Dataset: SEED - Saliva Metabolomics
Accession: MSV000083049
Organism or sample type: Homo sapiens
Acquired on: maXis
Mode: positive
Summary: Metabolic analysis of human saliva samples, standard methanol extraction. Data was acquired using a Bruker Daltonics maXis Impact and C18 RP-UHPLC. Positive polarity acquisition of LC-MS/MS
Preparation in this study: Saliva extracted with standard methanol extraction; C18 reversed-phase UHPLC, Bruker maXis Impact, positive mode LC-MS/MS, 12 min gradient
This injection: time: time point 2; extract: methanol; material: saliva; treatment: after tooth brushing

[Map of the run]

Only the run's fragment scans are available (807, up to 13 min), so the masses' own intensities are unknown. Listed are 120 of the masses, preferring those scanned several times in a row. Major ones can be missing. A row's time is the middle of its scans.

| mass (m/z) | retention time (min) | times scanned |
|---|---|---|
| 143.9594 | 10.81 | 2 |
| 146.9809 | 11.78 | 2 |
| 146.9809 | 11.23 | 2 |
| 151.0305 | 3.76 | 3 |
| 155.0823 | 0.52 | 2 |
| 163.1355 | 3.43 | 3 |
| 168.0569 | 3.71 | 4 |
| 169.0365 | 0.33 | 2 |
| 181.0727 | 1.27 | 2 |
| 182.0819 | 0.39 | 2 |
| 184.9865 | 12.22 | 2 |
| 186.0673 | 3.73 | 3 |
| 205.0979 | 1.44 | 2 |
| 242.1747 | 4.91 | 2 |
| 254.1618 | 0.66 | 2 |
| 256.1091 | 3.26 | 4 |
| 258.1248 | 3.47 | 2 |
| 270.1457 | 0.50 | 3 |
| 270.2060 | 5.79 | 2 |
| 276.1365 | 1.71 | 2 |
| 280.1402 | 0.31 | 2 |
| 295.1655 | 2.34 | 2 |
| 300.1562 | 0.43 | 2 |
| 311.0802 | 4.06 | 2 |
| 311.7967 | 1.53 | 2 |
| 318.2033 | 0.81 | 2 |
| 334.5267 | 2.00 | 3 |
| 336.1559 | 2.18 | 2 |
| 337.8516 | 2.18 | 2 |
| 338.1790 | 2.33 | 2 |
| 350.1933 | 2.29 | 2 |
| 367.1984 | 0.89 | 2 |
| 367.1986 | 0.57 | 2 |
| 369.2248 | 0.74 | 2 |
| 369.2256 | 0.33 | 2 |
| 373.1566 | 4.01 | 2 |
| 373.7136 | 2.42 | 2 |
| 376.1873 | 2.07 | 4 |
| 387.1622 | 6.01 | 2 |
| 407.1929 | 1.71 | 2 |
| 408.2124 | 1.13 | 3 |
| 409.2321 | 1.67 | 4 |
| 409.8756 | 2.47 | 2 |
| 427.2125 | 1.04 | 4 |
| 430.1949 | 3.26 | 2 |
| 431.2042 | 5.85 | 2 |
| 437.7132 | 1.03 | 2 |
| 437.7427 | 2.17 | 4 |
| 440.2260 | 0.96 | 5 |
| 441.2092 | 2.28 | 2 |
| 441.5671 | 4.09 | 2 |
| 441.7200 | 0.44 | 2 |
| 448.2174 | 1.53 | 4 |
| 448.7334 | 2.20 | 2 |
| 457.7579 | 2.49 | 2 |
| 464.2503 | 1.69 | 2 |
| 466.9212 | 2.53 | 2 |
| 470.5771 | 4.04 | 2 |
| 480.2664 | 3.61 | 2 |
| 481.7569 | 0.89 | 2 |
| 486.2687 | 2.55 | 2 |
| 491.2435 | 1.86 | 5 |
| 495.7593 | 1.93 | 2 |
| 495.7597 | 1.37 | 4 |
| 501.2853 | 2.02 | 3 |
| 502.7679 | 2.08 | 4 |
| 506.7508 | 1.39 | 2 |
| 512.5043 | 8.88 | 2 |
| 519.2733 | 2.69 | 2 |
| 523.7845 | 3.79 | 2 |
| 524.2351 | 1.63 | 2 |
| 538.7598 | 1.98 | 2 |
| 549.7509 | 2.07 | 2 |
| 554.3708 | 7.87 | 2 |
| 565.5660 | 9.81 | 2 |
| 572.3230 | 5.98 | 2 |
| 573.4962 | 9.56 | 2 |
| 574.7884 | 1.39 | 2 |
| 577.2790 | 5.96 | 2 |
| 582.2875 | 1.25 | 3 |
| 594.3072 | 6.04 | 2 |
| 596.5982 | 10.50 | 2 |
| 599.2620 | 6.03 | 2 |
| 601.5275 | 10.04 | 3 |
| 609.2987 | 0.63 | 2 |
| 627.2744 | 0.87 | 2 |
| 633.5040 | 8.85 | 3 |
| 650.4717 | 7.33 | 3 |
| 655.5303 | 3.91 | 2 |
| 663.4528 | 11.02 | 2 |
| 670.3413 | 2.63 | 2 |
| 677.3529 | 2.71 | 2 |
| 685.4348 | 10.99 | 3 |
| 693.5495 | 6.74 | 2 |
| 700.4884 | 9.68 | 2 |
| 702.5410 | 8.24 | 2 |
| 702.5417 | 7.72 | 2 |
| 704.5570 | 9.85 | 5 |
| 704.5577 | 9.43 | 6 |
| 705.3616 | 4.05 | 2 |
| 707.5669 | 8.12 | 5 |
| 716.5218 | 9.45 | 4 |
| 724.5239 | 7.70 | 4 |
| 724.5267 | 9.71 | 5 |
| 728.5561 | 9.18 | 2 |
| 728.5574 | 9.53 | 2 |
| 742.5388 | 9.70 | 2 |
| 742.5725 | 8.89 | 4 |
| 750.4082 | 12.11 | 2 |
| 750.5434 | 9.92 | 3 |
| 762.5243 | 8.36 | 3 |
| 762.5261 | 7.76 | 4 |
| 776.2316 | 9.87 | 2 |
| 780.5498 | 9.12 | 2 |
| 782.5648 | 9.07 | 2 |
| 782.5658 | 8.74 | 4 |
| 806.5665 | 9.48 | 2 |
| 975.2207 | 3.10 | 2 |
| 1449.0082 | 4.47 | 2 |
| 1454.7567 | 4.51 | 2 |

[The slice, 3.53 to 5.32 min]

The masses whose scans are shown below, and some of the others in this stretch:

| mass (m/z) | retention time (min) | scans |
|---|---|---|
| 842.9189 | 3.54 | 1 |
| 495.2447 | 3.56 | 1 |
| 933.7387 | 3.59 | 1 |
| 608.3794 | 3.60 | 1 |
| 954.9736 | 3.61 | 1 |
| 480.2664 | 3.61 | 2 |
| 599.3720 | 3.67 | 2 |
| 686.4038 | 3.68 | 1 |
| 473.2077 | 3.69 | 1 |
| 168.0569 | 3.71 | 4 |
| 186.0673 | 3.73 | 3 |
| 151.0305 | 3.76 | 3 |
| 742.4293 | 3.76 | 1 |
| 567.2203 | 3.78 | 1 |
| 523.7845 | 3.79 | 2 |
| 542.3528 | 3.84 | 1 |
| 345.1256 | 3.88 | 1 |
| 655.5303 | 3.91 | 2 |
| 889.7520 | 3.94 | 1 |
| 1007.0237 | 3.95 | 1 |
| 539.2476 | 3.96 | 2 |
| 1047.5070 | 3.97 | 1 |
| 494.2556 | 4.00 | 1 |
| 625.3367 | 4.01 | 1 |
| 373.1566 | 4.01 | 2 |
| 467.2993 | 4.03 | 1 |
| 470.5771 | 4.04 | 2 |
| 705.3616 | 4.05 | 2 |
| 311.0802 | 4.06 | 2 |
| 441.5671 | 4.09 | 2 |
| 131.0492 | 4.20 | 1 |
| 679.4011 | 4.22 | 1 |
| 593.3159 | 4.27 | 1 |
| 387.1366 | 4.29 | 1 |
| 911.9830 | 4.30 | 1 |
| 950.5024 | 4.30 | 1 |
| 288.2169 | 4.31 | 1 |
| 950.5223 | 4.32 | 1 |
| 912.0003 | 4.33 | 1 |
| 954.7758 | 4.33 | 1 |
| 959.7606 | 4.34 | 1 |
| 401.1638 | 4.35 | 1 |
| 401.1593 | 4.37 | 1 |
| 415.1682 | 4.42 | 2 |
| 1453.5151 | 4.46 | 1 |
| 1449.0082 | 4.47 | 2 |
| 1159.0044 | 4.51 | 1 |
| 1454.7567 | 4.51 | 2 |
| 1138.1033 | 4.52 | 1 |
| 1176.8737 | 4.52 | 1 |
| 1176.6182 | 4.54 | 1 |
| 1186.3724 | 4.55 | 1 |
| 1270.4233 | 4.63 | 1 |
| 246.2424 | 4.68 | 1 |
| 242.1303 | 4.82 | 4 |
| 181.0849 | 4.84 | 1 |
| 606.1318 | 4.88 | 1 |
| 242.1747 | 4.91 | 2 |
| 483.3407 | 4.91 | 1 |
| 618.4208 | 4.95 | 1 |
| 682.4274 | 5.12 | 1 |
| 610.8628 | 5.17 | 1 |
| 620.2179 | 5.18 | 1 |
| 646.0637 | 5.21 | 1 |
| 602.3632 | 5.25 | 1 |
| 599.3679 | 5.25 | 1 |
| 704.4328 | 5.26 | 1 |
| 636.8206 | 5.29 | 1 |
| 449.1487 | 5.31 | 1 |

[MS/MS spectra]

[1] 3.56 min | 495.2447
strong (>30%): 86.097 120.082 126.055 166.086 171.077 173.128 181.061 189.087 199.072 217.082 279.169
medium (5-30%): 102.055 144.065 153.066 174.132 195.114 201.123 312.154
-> Ion C23H35N4O8+, likely [M+H]+ of C23H34N4O8; structure open. Likely class: Polypeptides.
Possible structures for C23H34N4O8 [M+H]+ (probability):
CC(C)CC(NC(=O)C(CO)NC(=O)C(N)CCC(=O)O)C(=O)NC(Cc1ccccc1)C(=O)O (in silico), p=0.20
not listed, p=0.80
Annotated peaks:
86.097: C5H12N+
102.055: C4H8NO2+
120.082: C8H10N+
126.055: C6H8NO2+
144.065: C6H10NO3+
153.066: C7H9N2O2+
166.086: C9H12NO2+
171.077: C7H11N2O3+
173.128: C8H17N2O2+
181.061: C8H9N2O3+
189.087: C7H13N2O4+
195.114: C10H15N2O2+
199.072: C8H11N2O4+
201.123: C9H17N2O3+
217.082: C8H13N2O5+
312.154: C14H22N3O5+

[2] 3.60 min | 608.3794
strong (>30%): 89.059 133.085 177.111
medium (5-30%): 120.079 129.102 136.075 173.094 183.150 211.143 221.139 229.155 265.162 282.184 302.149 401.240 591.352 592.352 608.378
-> [M+NH4]+ of C26H54O14, probably HO-PEG13-OH, OCCOCCOCCOCCOCCOCCOCCOCCOCCOCCOCCOCCOCCO.
Possible structures for C26H54O14 [M+NH4]+ (probability):
HO-PEG13-OH, OCCOCCOCCOCCOCCOCCOCCOCCOCCOCCOCCOCCOCCO, p=0.85
not listed, p=0.15
Annotated peaks:
89.059: C4H9O2+ (*CCOCCO)
133.085: C6H13O3+ (*CCOCCOCCO)
173.094: C12H13O+
177.111: C8H17O4+ (*CCOCCOCCOCCO)
221.139: C10H21O5+ (*CCOCCOCCOCCOCCO)
282.184: C19H24NO+
401.240: C17H37O10+
592.352: C25H54NO14+ (loss of CH4)

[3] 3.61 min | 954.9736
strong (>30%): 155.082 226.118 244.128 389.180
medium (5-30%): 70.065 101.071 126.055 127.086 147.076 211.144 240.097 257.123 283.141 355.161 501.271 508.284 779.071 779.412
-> By mass alone: 101.071 C4H9N2O+, 70.065 C4H8N+.

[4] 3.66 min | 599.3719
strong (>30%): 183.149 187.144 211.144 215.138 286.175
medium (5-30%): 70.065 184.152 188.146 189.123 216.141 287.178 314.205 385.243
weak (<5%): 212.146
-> Ion C28H51N6O8+, likely [M+H]+ of C28H50N6O8; structure open. Likely class: Polypeptides.
Annotated peaks:
70.065: C4H8N+
183.149: C10H19N2O+
187.144: C9H19N2O2+
189.123: C8H17N2O3+
211.144: C11H19N2O2+

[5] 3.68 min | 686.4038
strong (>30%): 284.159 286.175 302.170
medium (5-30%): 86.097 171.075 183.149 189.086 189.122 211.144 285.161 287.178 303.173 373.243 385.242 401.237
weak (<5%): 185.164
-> Ion C31H56N7O10+, likely [M+H]+ of C31H55N7O10; structure open. Likely class: Carboxylic acids and derivatives.
Annotated peaks:
86.097: C5H12N+
183.149: C10H19N2O+
185.164: C10H21N2O+
189.086: C7H13N2O4+
211.144: C11H19N2O2+

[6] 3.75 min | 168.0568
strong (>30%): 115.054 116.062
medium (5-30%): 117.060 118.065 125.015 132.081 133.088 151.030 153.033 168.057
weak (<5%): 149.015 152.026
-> The ion is C9H11ClN+. Likely class: Benzene and substituted derivatives. Possibly formed in the source.
Annotated peaks:
125.015: C7H6Cl+ (loss of C2H5N)
132.081: C9H10N+ (loss of HCl)
151.030: C9H8Cl+ (loss of NH3)
152.026: C8H7ClN+ (loss of CH4)
168.057: C9H11ClN+ (precursor)

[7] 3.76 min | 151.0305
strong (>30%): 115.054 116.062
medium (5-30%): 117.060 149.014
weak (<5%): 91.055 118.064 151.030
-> The ion is C9H8Cl+.
Annotated peaks:
91.055: C7H7+ (loss of C2HCl)
115.054: C9H7+ (loss of HCl)
151.030: C9H8Cl+ (precursor)

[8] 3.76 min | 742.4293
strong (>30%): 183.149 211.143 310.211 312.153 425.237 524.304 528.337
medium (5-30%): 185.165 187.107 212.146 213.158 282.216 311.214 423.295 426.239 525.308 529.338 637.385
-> Ion C34H60N7O11+, likely [M+H]+ of C34H59N7O11; structure open.
Annotated peaks:
183.149: C10H19N2O+
185.165: C10H21N2O+
187.107: C8H15N2O3+
211.143: C11H19N2O2+

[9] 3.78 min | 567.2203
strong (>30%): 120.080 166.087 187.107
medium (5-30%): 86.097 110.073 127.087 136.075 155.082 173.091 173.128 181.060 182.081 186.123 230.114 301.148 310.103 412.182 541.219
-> By mass alone: 86.097 C5H12N+.

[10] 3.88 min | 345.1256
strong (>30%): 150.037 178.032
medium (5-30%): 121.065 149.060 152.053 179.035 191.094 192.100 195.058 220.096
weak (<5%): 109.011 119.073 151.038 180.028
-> Ion C18H21N2O3S+, likely [M+H]+ of C18H20N2O3S; structure open. Likely class: Benzothiazepines.
Possible structures for C18H20N2O3S [M+H]+ (probability):
COc1ccc(C2Sc3ccccc3N(CCN)C(=O)C2O)cc1 (in silico), p=0.22
not listed, p=0.78
Annotated peaks:
109.011: C6H5S+
121.065: C8H9O+
149.060: C9H9O2+
150.037: C8H8NS+
152.053: C8H10NS+
178.032: C9H8NOS+
192.100: C11H14NO2+
220.096: C12H14NO3+

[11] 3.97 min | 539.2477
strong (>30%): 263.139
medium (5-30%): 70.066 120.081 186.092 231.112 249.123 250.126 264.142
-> The ion is C28H35N4O7+.
Annotated peaks:
70.066: C4H8N+
120.081: C8H10N+
186.092: C12H12NO+
231.112: C13H15N2O2+
249.123: C13H17N2O3+
263.139: C14H19N2O3+

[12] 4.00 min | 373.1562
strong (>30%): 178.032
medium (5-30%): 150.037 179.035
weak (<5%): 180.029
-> Desacetyldiltiazem, C20H24N2O3S, [M+H]+, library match (level 2). SMILES c1ccc2c(c1)N(CCN(C)C)C(=O)C(O)C(c1ccc(OC)cc1)S2. (Organoheterocyclic compounds > Benzothiazepines).
Annotated peaks:
150.037: C8H8NS+
178.032: C9H8NOS+

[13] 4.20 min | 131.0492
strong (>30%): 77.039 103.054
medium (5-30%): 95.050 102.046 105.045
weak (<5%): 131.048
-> The ion is C9H7O+.
Annotated peaks:
77.039: C6H5+ (loss of C3H2O)
103.054: C8H7+ (loss of CO)
131.048: C9H7O+ (precursor)

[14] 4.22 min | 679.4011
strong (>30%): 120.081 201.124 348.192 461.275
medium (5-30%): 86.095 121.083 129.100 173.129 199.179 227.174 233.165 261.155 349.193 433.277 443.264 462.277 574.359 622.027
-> Ion C33H55N6O9+, likely [M+H]+ of C33H54N6O9; structure open. Likely class: Polypeptides.
Annotated peaks:
86.095: C5H12N+
120.081: C8H10N+
173.129: C8H17N2O2+
201.124: C9H17N2O3+
227.174: C12H23N2O2+
233.165: C14H21N2O+
261.155: C10H21N4O4+
574.359: C30H48N5O6+

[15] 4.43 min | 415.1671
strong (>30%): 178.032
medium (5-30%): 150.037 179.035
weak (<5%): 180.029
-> Putatively Diltiazem (C22H26N2O4S, [M+H]+): CC(=O)OC1C(=O)N(CCN(C)C)c2ccccc2SC1c1ccc(OC)cc1.
Annotated peaks:
150.037: C8H8NS+
178.032: C9H8NOS+
180.029: C8H6NO4+

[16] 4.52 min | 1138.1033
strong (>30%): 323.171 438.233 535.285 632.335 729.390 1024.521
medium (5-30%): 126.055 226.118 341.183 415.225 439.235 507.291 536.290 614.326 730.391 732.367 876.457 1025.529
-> No annotation.

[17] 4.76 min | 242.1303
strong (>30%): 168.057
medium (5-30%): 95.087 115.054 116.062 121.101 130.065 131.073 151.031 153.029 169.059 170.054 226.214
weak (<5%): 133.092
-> [M+H]+ of C13H20ClNO; best candidate, uncertain: threo-Dihydrobupropion, CC(NC(C)(C)C)C(O)c1cccc(Cl)c1. Likely class: Benzene and substituted derivatives.
Possible structures for C13H20ClNO [M+H]+ (probability):
threo-Dihydrobupropion, CC(NC(C)(C)C)C(O)c1cccc(Cl)c1, p=0.61
not listed, p=0.39
Annotated peaks:
95.087: C7H11+
115.054: C9H7+
121.101: C9H13+
168.057: C9H11ClN+ (loss of C4H10O)

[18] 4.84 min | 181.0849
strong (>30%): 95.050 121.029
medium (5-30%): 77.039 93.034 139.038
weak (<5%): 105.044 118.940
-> Ion C10H13O3+, likely [M+H]+ of C10H12O3; structure open. Likely class: Benzene and substituted derivatives.
Possible structures for C10H12O3 [M+H]+ (probability):
Isopropylparaben, CC(C)OC(=O)c1ccc(O)cc1, p=0.48
Propylparaben, CCCOC(=O)c1ccc(O)cc1, p=0.32
not listed, p=0.20
Annotated peaks:
77.039: C6H5+
93.034: C6H5O+ (loss of C4H8O2)
95.050: C6H7O+ (loss of C4H6O2)
121.029: C7H5O2+ (loss of C3H8O)
139.038: C7H7O3+ (loss of C3H6)

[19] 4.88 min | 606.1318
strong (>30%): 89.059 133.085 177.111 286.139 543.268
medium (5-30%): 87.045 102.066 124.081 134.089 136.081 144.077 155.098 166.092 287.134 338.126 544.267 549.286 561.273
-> By mass alone: 89.059 C4H9O2+, 87.045 C4H7O2+.

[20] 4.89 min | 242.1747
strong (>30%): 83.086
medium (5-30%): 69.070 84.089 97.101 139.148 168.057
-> The ion is C13H24NO3+. Likely class: Carboxylic acids and derivatives.
Annotated peaks:
69.070: C5H9+
83.086: C6H11+
97.101: C7H13+
139.148: C10H19+

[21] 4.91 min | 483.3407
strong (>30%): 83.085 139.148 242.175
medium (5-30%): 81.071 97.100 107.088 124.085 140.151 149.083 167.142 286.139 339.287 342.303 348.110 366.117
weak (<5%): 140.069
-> Tentative formulas, best first: C26H47N2O6+ 0.13. By mass alone: 139.148 C10H19+, 97.100 C7H13+, 83.085 C6H11+, 81.071 C6H9+.

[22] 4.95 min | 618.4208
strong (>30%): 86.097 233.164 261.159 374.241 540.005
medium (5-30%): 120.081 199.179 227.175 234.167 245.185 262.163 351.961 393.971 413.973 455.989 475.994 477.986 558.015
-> Ion C33H56N5O6+, likely [M+H]+ of C33H55N5O6; structure open.
Annotated peaks:
86.097: C5H12N+
120.081: C8H10N+
227.175: C12H23N2O2+
233.164: C14H21N2O+
245.185: C12H25N2O3+

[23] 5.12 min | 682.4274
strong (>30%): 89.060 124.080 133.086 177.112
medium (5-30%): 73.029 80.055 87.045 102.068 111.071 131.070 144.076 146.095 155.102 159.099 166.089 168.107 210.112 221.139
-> By mass alone: 89.060 C4H9O2+, 87.045 C4H7O2+, 73.029 C3H5O2+.

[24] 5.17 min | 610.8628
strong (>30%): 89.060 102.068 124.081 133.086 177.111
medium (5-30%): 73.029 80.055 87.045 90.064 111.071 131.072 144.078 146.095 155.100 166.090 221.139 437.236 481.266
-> By mass alone: 89.060 C4H9O2+, 87.045 C4H7O2+, 73.029 C3H5O2+.

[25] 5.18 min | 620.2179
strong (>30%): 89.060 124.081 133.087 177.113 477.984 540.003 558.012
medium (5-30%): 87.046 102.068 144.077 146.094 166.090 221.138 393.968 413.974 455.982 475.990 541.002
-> By mass alone: 89.060 C4H9O2+, 87.046 C4H7O2+.

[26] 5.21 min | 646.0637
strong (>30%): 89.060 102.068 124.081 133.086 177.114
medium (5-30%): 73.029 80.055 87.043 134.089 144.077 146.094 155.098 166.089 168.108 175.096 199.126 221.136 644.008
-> By mass alone: 89.060 C4H9O2+, 87.043 C4H7O2+, 73.029 C3H5O2+.

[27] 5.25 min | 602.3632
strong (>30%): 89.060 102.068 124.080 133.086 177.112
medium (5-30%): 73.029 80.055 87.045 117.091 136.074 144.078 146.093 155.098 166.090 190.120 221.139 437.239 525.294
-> By mass alone: 89.060 C4H9O2+, 87.045 C4H7O2+, 73.029 C3H5O2+.

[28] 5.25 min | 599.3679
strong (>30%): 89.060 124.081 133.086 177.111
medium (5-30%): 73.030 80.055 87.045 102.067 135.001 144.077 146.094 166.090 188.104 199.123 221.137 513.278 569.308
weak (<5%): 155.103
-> Likely HO-PEG14-OH, OCCOCCOCCOCCOCCOCCOCCOCCOCCOCCOCCOCCOCCOCCO or a close isomer (C28H58O15, [M+H-2H2O]+).
Possible structures (probability):
HO-PEG14-OH, OCCOCCOCCOCCOCCOCCOCCOCCOCCOCCOCCOCCOCCOCCO as [M+H-2H2O]+, p=0.44
CCOC(=O)CCOCCOCCOCCOCCOCCOCCOCCOCCOCCC(=O)OC(C)(C)C as [M+H]+, p=0.08
C=CCOCCOCCOCCOCCOCCOCCOCCOCCOCCOCCOCCC(=O)OCC as [M+H]+, p=0.03
CCOC(=O)CCOCCOCCOCCOCCOCCOCCOCCOCCOCCOC1CCCCO1 as [M+H]+, p=0.03
not listed, p=0.42
Annotated peaks:
73.030: C3H5O2+
87.045: C4H7O2+
89.060: C4H9O2+
133.086: C6H13O3+
177.111: C8H17O4+
221.137: C10H21O5+

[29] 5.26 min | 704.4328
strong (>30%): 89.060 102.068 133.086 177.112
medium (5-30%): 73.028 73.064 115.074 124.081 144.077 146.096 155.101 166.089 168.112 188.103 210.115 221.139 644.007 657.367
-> By mass alone: 89.060 C4H9O2+, 73.028 C3H5O2+.

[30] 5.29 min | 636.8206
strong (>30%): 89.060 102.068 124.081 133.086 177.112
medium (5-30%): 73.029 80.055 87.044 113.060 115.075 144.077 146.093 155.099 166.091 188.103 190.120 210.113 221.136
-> By mass alone: 89.060 C4H9O2+, 87.044 C4H7O2+, 73.029 C3H5O2+.

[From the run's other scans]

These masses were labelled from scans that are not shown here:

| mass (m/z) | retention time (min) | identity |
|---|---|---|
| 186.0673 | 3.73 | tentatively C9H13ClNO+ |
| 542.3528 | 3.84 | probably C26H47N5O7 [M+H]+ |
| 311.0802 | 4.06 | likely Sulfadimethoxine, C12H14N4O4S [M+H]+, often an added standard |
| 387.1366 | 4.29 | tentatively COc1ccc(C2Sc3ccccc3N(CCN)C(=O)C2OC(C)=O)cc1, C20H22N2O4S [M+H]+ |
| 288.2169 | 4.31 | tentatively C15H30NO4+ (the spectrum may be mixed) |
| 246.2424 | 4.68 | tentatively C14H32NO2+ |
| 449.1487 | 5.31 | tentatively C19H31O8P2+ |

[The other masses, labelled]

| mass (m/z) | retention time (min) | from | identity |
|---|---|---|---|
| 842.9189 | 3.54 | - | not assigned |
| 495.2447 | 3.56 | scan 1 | probably C23H34N4O8 [M+H]+ |
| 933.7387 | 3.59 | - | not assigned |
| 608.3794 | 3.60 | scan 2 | likely HO-PEG13-OH, C26H54O14 [M+NH4]+, usually a lab contaminant |
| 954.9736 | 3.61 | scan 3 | not assigned |
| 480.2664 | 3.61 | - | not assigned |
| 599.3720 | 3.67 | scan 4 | probably C28H50N6O8 [M+H]+ |
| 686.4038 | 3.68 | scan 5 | probably C31H55N7O10 [M+H]+ |
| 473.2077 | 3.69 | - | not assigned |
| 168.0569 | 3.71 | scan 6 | C9H11ClN+ |
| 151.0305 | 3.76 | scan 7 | C9H8Cl+ |
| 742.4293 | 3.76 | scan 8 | probably C34H59N7O11 [M+H]+ |
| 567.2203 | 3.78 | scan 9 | not assigned |
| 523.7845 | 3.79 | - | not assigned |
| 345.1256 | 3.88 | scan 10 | probably C18H20N2O3S [M+H]+ |
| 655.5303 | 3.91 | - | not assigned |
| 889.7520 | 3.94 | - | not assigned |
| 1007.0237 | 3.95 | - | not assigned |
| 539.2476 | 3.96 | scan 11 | C28H35N4O7+ |
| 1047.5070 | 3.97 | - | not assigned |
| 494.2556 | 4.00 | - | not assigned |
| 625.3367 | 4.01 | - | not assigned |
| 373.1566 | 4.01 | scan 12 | putatively Desacetyldiltiazem, C20H24N2O3S [M+H]+ |
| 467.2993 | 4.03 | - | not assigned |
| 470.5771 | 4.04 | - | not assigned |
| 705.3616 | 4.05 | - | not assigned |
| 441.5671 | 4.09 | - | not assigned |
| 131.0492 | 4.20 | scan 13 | C9H7O+ |
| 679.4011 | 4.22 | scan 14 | probably C33H54N6O9 [M+H]+ |
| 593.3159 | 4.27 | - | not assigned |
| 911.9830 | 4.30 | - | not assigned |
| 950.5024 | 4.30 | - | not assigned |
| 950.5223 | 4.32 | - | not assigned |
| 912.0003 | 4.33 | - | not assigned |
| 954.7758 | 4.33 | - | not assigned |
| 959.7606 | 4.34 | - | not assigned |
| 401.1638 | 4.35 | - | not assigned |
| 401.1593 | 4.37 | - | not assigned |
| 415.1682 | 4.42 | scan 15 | putatively Diltiazem, C22H26N2O4S [M+H]+ |
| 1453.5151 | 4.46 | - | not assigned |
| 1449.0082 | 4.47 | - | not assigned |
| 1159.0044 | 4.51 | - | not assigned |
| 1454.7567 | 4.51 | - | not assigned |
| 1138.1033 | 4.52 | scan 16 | not assigned |
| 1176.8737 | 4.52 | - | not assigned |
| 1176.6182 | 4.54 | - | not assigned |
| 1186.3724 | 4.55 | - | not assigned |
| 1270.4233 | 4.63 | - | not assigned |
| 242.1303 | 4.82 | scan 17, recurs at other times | tentatively threo-Dihydrobupropion, C13H20ClNO [M+H]+ (perhaps background, or a peak's tail) |
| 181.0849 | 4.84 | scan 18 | probably C10H12O3 [M+H]+ |
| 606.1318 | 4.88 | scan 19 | not assigned |
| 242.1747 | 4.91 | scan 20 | C13H24NO3+ |
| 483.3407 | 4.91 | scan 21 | not assigned |
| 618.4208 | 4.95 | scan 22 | probably C33H55N5O6 [M+H]+ |
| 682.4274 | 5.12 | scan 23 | not assigned |
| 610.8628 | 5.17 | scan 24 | not assigned |
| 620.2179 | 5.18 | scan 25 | not assigned |
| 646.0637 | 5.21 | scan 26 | not assigned |
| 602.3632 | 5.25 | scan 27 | not assigned |
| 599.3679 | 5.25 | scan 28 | likely HO-PEG14-OH or an isomer, C28H58O15 [M+H-2H2O]+, usually a lab contaminant |
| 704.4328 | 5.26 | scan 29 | not assigned |
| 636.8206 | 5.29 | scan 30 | not assigned |